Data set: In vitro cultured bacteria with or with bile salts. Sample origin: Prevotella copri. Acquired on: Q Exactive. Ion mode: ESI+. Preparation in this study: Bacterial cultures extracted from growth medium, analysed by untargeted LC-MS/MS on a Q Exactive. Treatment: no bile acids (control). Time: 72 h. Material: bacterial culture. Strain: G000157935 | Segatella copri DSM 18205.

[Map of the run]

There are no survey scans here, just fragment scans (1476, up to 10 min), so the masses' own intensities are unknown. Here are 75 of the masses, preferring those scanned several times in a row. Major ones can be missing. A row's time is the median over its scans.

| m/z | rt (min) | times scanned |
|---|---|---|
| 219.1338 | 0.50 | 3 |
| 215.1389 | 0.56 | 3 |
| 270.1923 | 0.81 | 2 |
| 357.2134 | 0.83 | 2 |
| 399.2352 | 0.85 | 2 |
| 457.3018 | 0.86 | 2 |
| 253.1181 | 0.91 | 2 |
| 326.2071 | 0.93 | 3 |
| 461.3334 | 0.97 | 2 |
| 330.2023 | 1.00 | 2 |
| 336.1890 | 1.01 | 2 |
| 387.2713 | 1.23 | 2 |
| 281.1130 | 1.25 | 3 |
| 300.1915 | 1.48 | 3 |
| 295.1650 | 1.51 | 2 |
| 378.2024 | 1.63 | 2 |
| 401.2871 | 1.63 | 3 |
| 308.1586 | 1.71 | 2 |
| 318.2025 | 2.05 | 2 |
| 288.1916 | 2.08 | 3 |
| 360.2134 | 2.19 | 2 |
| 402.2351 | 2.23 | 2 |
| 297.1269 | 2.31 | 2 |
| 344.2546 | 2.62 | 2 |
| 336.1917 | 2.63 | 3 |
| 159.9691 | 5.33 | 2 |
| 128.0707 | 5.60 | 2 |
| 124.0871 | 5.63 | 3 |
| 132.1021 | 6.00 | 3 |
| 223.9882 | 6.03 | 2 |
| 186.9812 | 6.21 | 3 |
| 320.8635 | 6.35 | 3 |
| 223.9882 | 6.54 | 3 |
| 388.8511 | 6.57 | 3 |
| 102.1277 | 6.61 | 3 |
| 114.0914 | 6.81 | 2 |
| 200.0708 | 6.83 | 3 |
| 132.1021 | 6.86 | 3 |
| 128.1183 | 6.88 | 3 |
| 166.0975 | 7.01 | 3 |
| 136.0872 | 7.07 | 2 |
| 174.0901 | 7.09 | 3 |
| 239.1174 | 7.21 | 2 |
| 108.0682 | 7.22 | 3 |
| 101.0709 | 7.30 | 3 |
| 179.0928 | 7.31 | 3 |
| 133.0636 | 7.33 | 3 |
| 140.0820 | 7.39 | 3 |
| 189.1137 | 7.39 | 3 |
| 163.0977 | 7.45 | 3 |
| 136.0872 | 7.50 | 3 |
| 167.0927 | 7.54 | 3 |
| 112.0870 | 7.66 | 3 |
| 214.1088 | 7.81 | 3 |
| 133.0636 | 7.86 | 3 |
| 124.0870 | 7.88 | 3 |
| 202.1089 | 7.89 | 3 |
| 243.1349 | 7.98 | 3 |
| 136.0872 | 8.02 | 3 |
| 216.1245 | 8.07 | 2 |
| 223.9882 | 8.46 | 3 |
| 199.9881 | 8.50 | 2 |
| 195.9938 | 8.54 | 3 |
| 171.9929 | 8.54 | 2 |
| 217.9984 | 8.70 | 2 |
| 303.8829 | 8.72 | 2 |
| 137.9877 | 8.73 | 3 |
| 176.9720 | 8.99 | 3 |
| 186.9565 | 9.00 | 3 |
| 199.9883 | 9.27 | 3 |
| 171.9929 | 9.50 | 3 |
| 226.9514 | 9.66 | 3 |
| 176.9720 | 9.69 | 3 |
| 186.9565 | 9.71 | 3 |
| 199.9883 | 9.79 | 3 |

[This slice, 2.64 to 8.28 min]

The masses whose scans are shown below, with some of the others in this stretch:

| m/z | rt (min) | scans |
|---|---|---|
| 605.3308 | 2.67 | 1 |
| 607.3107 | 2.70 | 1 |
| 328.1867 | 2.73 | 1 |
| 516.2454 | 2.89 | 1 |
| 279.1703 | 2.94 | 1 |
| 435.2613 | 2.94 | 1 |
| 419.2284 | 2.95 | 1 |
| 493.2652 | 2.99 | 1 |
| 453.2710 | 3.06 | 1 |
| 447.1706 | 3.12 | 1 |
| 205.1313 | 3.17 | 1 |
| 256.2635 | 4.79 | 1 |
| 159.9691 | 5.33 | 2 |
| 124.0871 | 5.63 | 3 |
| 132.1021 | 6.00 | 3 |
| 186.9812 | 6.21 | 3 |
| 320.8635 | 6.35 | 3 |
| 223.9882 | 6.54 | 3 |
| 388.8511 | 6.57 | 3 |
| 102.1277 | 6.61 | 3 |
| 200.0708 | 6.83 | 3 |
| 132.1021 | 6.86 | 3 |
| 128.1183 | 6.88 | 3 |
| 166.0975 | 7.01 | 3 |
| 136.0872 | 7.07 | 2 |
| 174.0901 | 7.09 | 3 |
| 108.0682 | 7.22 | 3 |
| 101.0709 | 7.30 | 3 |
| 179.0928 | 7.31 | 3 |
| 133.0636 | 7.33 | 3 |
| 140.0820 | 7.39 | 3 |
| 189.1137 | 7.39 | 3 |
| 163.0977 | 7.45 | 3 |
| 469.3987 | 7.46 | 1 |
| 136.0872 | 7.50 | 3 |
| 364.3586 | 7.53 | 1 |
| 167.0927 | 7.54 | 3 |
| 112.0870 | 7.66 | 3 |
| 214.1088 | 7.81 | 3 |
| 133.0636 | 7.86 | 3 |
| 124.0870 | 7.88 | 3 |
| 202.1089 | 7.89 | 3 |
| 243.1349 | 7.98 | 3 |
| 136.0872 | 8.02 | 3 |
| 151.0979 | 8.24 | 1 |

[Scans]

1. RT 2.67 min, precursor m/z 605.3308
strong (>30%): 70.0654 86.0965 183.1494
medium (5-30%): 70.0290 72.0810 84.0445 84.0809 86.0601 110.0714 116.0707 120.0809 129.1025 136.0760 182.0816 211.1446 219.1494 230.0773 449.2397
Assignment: Ion formula probably C29H45N6O8+. Another ion of the same compound would help confirm this. Estimated probability 0.69.
Peak formulas, by exact mass:
70.0290 = C3H4NO+
70.0654 = C4H8N+
72.0810 = C4H10N+
84.0445 = C4H6NO+
84.0809 = C5H10N+
86.0601 = C4H8NO+
86.0965 = C5H12N+
110.0714 = C5H8N3+
116.0707 = C5H10NO2+
120.0809 = C8H10N+
129.1025 = C6H13N2O+
136.0760 = C8H10NO+
182.0816 = C9H12NO3+
183.1494 = C10H19N2O+
211.1446 = C11H19N2O2+
219.1494 = C13H19N2O+
230.0773 = C8H12N3O5+
449.2397 = C22H33N4O6+

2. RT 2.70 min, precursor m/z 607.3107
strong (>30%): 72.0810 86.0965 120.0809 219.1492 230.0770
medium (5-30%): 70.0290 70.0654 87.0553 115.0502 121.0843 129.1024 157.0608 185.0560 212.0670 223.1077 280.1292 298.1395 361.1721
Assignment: C28H43N6O9+; most likely C28H42N6O9 as [M+H]+. No structure assigned. Estimated probability 0.94.
Peak formulas, by exact mass:
70.0290 = C3H4NO+
70.0654 = C4H8N+
72.0810 = C4H10N+
86.0965 = C5H12N+
87.0553 = C3H7N2O+
115.0502 = C4H7N2O2+
120.0809 = C8H10N+
129.1024 = C6H13N2O+
157.0608 = C6H9N2O3+
185.0560 = C7H9N2O4+
212.0670 = C8H10N3O4+
219.1492 = C13H19N2O+
223.1077 = C11H15N2O3+
230.0770 = C8H12N3O5+
280.1292 = C13H18N3O4+
298.1395 = C13H20N3O5+
361.1721 = C14H25N4O7+
Structure candidates for C28H42N6O9 [M+H]+, most likely first:
CCC(C)C(NC(=O)C(CC(=O)O)NC(=O)C(CC(N)=O)NC(=O)C(NC(=O)C(N)Cc1ccccc1)C(C)C)C(=O)O (in silico), p=0.07
CC(C)CC(NC(=O)C(CC(=O)O)NC(=O)C(CC(N)=O)NC(=O)C(NC(=O)C(N)Cc1ccccc1)C(C)C)C(=O)O (in silico), p=0.04
not listed, p=0.89

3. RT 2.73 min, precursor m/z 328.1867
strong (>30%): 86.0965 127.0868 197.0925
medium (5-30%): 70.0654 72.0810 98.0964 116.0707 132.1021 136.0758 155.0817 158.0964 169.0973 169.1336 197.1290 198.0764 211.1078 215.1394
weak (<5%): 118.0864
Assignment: C15H26N3O5+; most likely C15H25N3O5 as [M+H]+. No structure assigned. Estimated probability 0.87.
Peak formulas, by exact mass:
70.0654 = C4H8N+
72.0810 = C4H10N+
86.0965 = C5H12N+
98.0964 = C6H12N+
116.0707 = C5H10NO2+
118.0864 = C5H12NO2+
127.0868 = C6H11N2O+
132.1021 = C6H14NO2+
136.0758 = C8H10NO+
155.0817 = C7H11N2O2+
158.0964 = C11H12N+
169.0973 = C8H13N2O2+
169.1336 = C9H17N2O+
197.0925 = C9H13N2O3+
197.1290 = C10H17N2O2+
198.0764 = C9H12NO4+
211.1078 = C10H15N2O3+
215.1394 = C10H19N2O3+

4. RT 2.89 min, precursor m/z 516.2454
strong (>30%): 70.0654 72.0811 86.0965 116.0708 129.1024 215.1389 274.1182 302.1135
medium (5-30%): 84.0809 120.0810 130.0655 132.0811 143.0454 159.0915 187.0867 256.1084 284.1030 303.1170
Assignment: C25H34N5O7+; most likely C25H33N5O7 as [M+H]+. No structure assigned. Estimated probability 0.97. Class: Polypeptides.
Peak formulas, by exact mass:
70.0654 = C4H8N+
72.0811 = C4H10N+
84.0809 = C5H10N+
86.0965 = C5H12N+
116.0708 = C5H10NO2+
120.0810 = C8H10N+
129.1024 = C6H13N2O+
130.0655 = C9H8N+
132.0811 = C9H10N+
143.0454 = C5H7N2O3+
159.0915 = C10H11N2+
187.0867 = C11H11N2O+
215.1389 = C10H19N2O3+
256.1084 = C14H14N3O2+
274.1182 = C14H16N3O3+
284.1030 = C15H14N3O3+
302.1135 = C15H16N3O4+
Structure candidates for C25H33N5O7 [M+H]+, most likely first:
CC(C)C(NC(=O)C(Cc1c[nH]c2ccccc12)NC(=O)C(N)CC(=O)O)C(=O)N1CCCC1C(=O)O (in silico), p=0.22
not listed, p=0.78

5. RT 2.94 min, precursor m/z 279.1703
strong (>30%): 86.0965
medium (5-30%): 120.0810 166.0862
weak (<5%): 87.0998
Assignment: The ion is C15H23N2O3+. Estimated probability 1.00. Class: Carboxylic acids and derivatives.
Peak formulas, by exact mass:
86.0965 = C5H12N+
120.0810 = C8H10N+
166.0862 = C9H12NO2+

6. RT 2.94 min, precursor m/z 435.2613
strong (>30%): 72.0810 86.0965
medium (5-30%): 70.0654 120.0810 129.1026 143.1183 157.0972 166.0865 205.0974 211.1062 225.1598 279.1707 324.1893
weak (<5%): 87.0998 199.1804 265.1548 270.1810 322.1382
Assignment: C22H35N4O5+; most likely C22H34N4O5 as [M+H]+. No structure assigned. Estimated probability 0.96.
Peak formulas, by exact mass:
70.0654 = C4H8N+
72.0810 = C4H10N+
86.0965 = C5H12N+
120.0810 = C8H10N+
129.1026 = C6H13N2O+
143.1183 = C7H15N2O+
157.0972 = C7H13N2O2+
166.0865 = C9H12NO2+
205.0974 = C11H13N2O2+
225.1598 = C12H21N2O2+
265.1548 = C14H21N2O3+
270.1810 = C13H24N3O3+
279.1707 = C15H23N2O3+
Structure candidates for C22H34N4O5 [M+H]+, most likely first:
CC(C)CC(NC(=O)CNC(=O)C(N)C(C)C)C(=O)NC(Cc1ccccc1)C(=O)O (in silico), p=0.14
not listed, p=0.86

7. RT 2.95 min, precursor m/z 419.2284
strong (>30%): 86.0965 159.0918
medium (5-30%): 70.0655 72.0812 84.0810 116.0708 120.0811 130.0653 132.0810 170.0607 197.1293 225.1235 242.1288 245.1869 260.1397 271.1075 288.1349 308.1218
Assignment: C21H31N4O5+; most likely C21H30N4O5 as [M+H]+. No structure assigned. Estimated probability 0.92.
Peak formulas, by exact mass:
70.0655 = C4H8N+
72.0812 = C4H10N+
84.0810 = C5H10N+
86.0965 = C5H12N+
116.0708 = C5H10NO2+
120.0811 = C8H10N+
130.0653 = C9H8N+
132.0810 = C9H10N+
159.0918 = C10H11N2+
170.0607 = C11H8NO+
197.1293 = C10H17N2O2+
225.1235 = C11H17N2O3+
242.1288 = C14H16N3O+
245.1869 = C12H25N2O3+
260.1397 = C14H18N3O2+
271.1075 = C15H15N2O3+
288.1349 = C15H18N3O3+

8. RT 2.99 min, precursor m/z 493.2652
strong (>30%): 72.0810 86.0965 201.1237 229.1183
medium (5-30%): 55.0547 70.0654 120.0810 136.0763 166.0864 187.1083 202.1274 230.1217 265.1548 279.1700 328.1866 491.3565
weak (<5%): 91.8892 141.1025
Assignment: C24H37N4O7+; most likely C24H36N4O7 as [M+H]+. No structure assigned. Estimated probability 0.97.
Peak formulas, by exact mass:
55.0547 = C4H7+
70.0654 = C4H8N+
72.0810 = C4H10N+
86.0965 = C5H12N+
120.0810 = C8H10N+
136.0763 = C8H10NO+
141.1025 = C7H13N2O+
166.0864 = C9H12NO2+
187.1083 = C8H15N2O3+
201.1237 = C9H17N2O3+
229.1183 = C10H17N2O4+
265.1548 = C14H21N2O3+
279.1700 = C15H23N2O3+
328.1866 = C15H26N3O5+

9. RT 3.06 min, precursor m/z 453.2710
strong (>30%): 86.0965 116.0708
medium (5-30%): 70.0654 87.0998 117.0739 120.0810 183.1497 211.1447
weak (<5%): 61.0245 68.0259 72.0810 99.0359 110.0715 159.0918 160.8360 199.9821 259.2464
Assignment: C22H37N4O6+; most likely C22H36N4O6 as [M+H]+. No structure assigned. Estimated probability 0.77.
Peak formulas, by exact mass:
70.0654 = C4H8N+
72.0810 = C4H10N+
86.0965 = C5H12N+
116.0708 = C5H10NO2+
120.0810 = C8H10N+
159.0918 = C10H11N2+
183.1497 = C10H19N2O+
211.1447 = C11H19N2O2+

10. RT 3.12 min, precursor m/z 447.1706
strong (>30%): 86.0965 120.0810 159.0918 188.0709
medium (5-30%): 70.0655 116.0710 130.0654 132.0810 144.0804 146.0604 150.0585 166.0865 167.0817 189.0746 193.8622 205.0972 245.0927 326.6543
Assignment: C21H27N4O5S+; most likely C21H26N4O5S as [M+H]+. No structure assigned. Estimated probability 0.90.
Peak formulas, by exact mass:
70.0655 = C4H8N+
86.0965 = C5H12N+
116.0710 = C5H10NO2+
120.0810 = C8H10N+
130.0654 = C9H8N+
132.0810 = C9H10N+
144.0804 = C10H10N+
146.0604 = C9H8NO+
150.0585 = C5H12NO2S+
159.0918 = C10H11N2+
166.0865 = C9H12NO2+
167.0817 = C8H11N2O2+
188.0709 = C11H10NO2+
205.0972 = C11H13N2O2+
245.0927 = C13H13N2O3+
Structure candidates for C21H26N4O5S [M+H]+, most likely first:
CSCCC(NC(=O)C1CCC(=O)N1)C(=O)NC(Cc1c[nH]c2ccccc12)C(=O)O (in silico), p=0.22
not listed, p=0.78

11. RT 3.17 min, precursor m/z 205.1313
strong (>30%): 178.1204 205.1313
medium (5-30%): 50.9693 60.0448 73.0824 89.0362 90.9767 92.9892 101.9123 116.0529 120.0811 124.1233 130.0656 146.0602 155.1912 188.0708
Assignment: The ion is C10H18N2NaO+. This scan alone may not settle the call.

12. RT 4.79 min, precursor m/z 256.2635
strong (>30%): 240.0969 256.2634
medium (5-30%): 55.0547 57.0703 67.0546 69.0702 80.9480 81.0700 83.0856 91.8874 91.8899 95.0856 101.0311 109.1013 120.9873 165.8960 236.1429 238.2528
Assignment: C16H34NO+; most likely C16H33NO as [M+H]+. No structure assigned.

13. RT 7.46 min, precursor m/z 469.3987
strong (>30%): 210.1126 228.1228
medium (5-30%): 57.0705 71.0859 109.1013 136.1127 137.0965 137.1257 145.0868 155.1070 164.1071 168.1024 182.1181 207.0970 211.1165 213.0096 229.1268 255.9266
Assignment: Fragments with one fitting formula: 168.1024 C9H14NO2+, 164.1071 C10H14NO+, 155.1070 C9H15O2+, 137.0965 C9H13O+, 109.1013 C8H13+, 71.0859 C5H11+. Formula candidates: C27H53N2O4+ 0.26.

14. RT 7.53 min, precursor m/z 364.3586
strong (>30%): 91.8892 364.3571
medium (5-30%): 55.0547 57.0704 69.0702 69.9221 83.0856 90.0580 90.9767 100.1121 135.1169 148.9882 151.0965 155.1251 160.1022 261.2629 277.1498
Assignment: Ion formula probably C24H46NO+. This scan alone may not settle the call.

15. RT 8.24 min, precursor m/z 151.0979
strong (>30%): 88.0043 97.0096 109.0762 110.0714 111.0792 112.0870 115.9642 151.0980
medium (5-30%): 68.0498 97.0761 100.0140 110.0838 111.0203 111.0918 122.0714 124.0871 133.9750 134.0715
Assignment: The ion is C7H11N4+. Another ion of the same compound would help confirm this. Estimated probability 0.98.
Peak formulas, by exact mass:
68.0498 = C4H6N+ (loss of C3H5N3)
97.0761 = C5H9N2+ (loss of C2H2N2)
109.0762 = C6H9N2+ (loss of CH2N2)
110.0714 = C5H8N3+ (loss of C2H3N)
111.0918 = C6H11N2+ (loss of CN2)
112.0870 = C5H10N3+ (loss of C2HN)
122.0714 = C6H8N3+ (loss of CH3N)
124.0871 = C6H10N3+ (loss of HCN)
134.0715 = C7H8N3+ (loss of NH3)
151.0980 = C7H11N4+ (precursor)

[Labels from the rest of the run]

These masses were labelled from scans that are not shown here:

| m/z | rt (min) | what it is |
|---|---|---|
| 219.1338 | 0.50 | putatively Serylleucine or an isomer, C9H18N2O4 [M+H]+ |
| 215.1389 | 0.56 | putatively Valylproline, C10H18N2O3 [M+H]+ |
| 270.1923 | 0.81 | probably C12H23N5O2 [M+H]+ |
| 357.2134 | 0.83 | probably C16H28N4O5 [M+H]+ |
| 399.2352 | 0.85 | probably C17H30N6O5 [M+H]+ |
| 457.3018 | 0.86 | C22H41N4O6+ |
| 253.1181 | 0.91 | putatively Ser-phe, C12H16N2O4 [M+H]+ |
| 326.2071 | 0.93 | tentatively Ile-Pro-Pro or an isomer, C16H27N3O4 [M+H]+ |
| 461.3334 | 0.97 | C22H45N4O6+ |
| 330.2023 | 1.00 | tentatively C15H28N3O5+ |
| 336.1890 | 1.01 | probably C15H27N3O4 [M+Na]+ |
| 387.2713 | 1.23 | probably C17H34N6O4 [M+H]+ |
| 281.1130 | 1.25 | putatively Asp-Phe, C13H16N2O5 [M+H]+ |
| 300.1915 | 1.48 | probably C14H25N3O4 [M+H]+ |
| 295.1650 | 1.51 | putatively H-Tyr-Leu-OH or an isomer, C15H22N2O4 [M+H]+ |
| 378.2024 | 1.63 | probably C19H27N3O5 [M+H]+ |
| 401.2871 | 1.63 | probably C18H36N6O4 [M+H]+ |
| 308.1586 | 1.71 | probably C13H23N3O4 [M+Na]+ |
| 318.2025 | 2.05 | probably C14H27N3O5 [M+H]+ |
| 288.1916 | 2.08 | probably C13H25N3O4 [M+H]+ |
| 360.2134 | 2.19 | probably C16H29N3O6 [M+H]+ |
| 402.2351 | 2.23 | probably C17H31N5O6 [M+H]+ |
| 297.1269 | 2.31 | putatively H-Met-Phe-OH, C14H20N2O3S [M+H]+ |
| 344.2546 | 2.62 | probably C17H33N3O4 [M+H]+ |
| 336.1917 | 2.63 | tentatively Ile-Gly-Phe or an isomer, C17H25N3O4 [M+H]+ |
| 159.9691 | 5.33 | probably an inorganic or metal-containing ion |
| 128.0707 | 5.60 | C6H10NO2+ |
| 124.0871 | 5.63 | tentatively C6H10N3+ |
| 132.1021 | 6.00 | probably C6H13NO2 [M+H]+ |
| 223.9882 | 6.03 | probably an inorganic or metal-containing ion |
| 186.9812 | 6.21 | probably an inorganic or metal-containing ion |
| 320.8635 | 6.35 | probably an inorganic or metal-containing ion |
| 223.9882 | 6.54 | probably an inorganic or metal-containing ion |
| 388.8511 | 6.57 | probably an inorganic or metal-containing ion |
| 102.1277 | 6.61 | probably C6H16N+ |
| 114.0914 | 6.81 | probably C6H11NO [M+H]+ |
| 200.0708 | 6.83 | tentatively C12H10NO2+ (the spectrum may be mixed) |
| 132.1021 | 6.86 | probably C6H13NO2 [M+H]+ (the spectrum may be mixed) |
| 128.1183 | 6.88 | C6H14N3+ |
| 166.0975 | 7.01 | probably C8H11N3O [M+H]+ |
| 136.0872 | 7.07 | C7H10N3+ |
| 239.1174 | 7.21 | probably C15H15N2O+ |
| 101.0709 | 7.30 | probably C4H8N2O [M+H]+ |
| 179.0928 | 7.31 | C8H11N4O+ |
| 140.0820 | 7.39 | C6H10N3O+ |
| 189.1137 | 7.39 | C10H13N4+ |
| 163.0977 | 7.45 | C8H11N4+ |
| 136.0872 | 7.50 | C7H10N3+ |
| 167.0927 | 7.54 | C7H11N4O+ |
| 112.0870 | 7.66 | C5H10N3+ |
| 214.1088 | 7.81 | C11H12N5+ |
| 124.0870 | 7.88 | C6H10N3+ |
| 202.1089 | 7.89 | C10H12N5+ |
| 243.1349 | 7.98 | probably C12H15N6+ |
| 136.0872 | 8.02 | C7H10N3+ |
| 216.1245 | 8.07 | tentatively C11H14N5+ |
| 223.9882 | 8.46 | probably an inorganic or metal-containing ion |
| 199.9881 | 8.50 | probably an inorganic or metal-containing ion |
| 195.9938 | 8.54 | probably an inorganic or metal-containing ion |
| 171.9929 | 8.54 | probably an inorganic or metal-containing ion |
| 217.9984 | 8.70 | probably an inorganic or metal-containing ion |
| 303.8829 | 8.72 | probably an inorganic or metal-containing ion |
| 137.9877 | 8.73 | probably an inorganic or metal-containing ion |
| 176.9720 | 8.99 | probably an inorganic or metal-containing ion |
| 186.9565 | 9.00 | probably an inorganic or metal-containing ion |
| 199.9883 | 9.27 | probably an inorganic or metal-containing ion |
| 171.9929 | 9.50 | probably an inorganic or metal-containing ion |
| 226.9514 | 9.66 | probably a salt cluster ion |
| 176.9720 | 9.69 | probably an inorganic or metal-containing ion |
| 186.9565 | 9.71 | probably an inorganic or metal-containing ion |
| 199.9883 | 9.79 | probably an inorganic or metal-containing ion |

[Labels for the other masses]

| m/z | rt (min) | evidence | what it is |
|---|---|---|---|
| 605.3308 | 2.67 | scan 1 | tentatively C29H45N6O8+ |
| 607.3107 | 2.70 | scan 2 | probably C28H42N6O9 [M+H]+ |
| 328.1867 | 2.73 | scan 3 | probably C15H25N3O5 [M+H]+ |
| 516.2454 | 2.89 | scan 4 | probably C25H33N5O7 [M+H]+ |
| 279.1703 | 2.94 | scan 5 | C15H23N2O3+ |
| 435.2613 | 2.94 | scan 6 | probably C22H34N4O5 [M+H]+ |
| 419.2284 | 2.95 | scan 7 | probably C21H30N4O5 [M+H]+ |
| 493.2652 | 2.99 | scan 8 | probably C24H36N4O7 [M+H]+ |
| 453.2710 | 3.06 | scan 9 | probably C22H36N4O6 [M+H]+ |
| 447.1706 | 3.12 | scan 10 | probably C21H26N4O5S [M+H]+ |
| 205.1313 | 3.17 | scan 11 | probably C10H18N2NaO+ |
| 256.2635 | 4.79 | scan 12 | probably C16H33NO [M+H]+ |
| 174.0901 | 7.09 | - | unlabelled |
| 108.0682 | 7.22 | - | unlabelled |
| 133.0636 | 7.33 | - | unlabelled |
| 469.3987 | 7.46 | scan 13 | unlabelled |
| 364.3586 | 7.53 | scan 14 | tentatively C24H46NO+ |
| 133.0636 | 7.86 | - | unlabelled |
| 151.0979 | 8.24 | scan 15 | probably C7H11N4+ |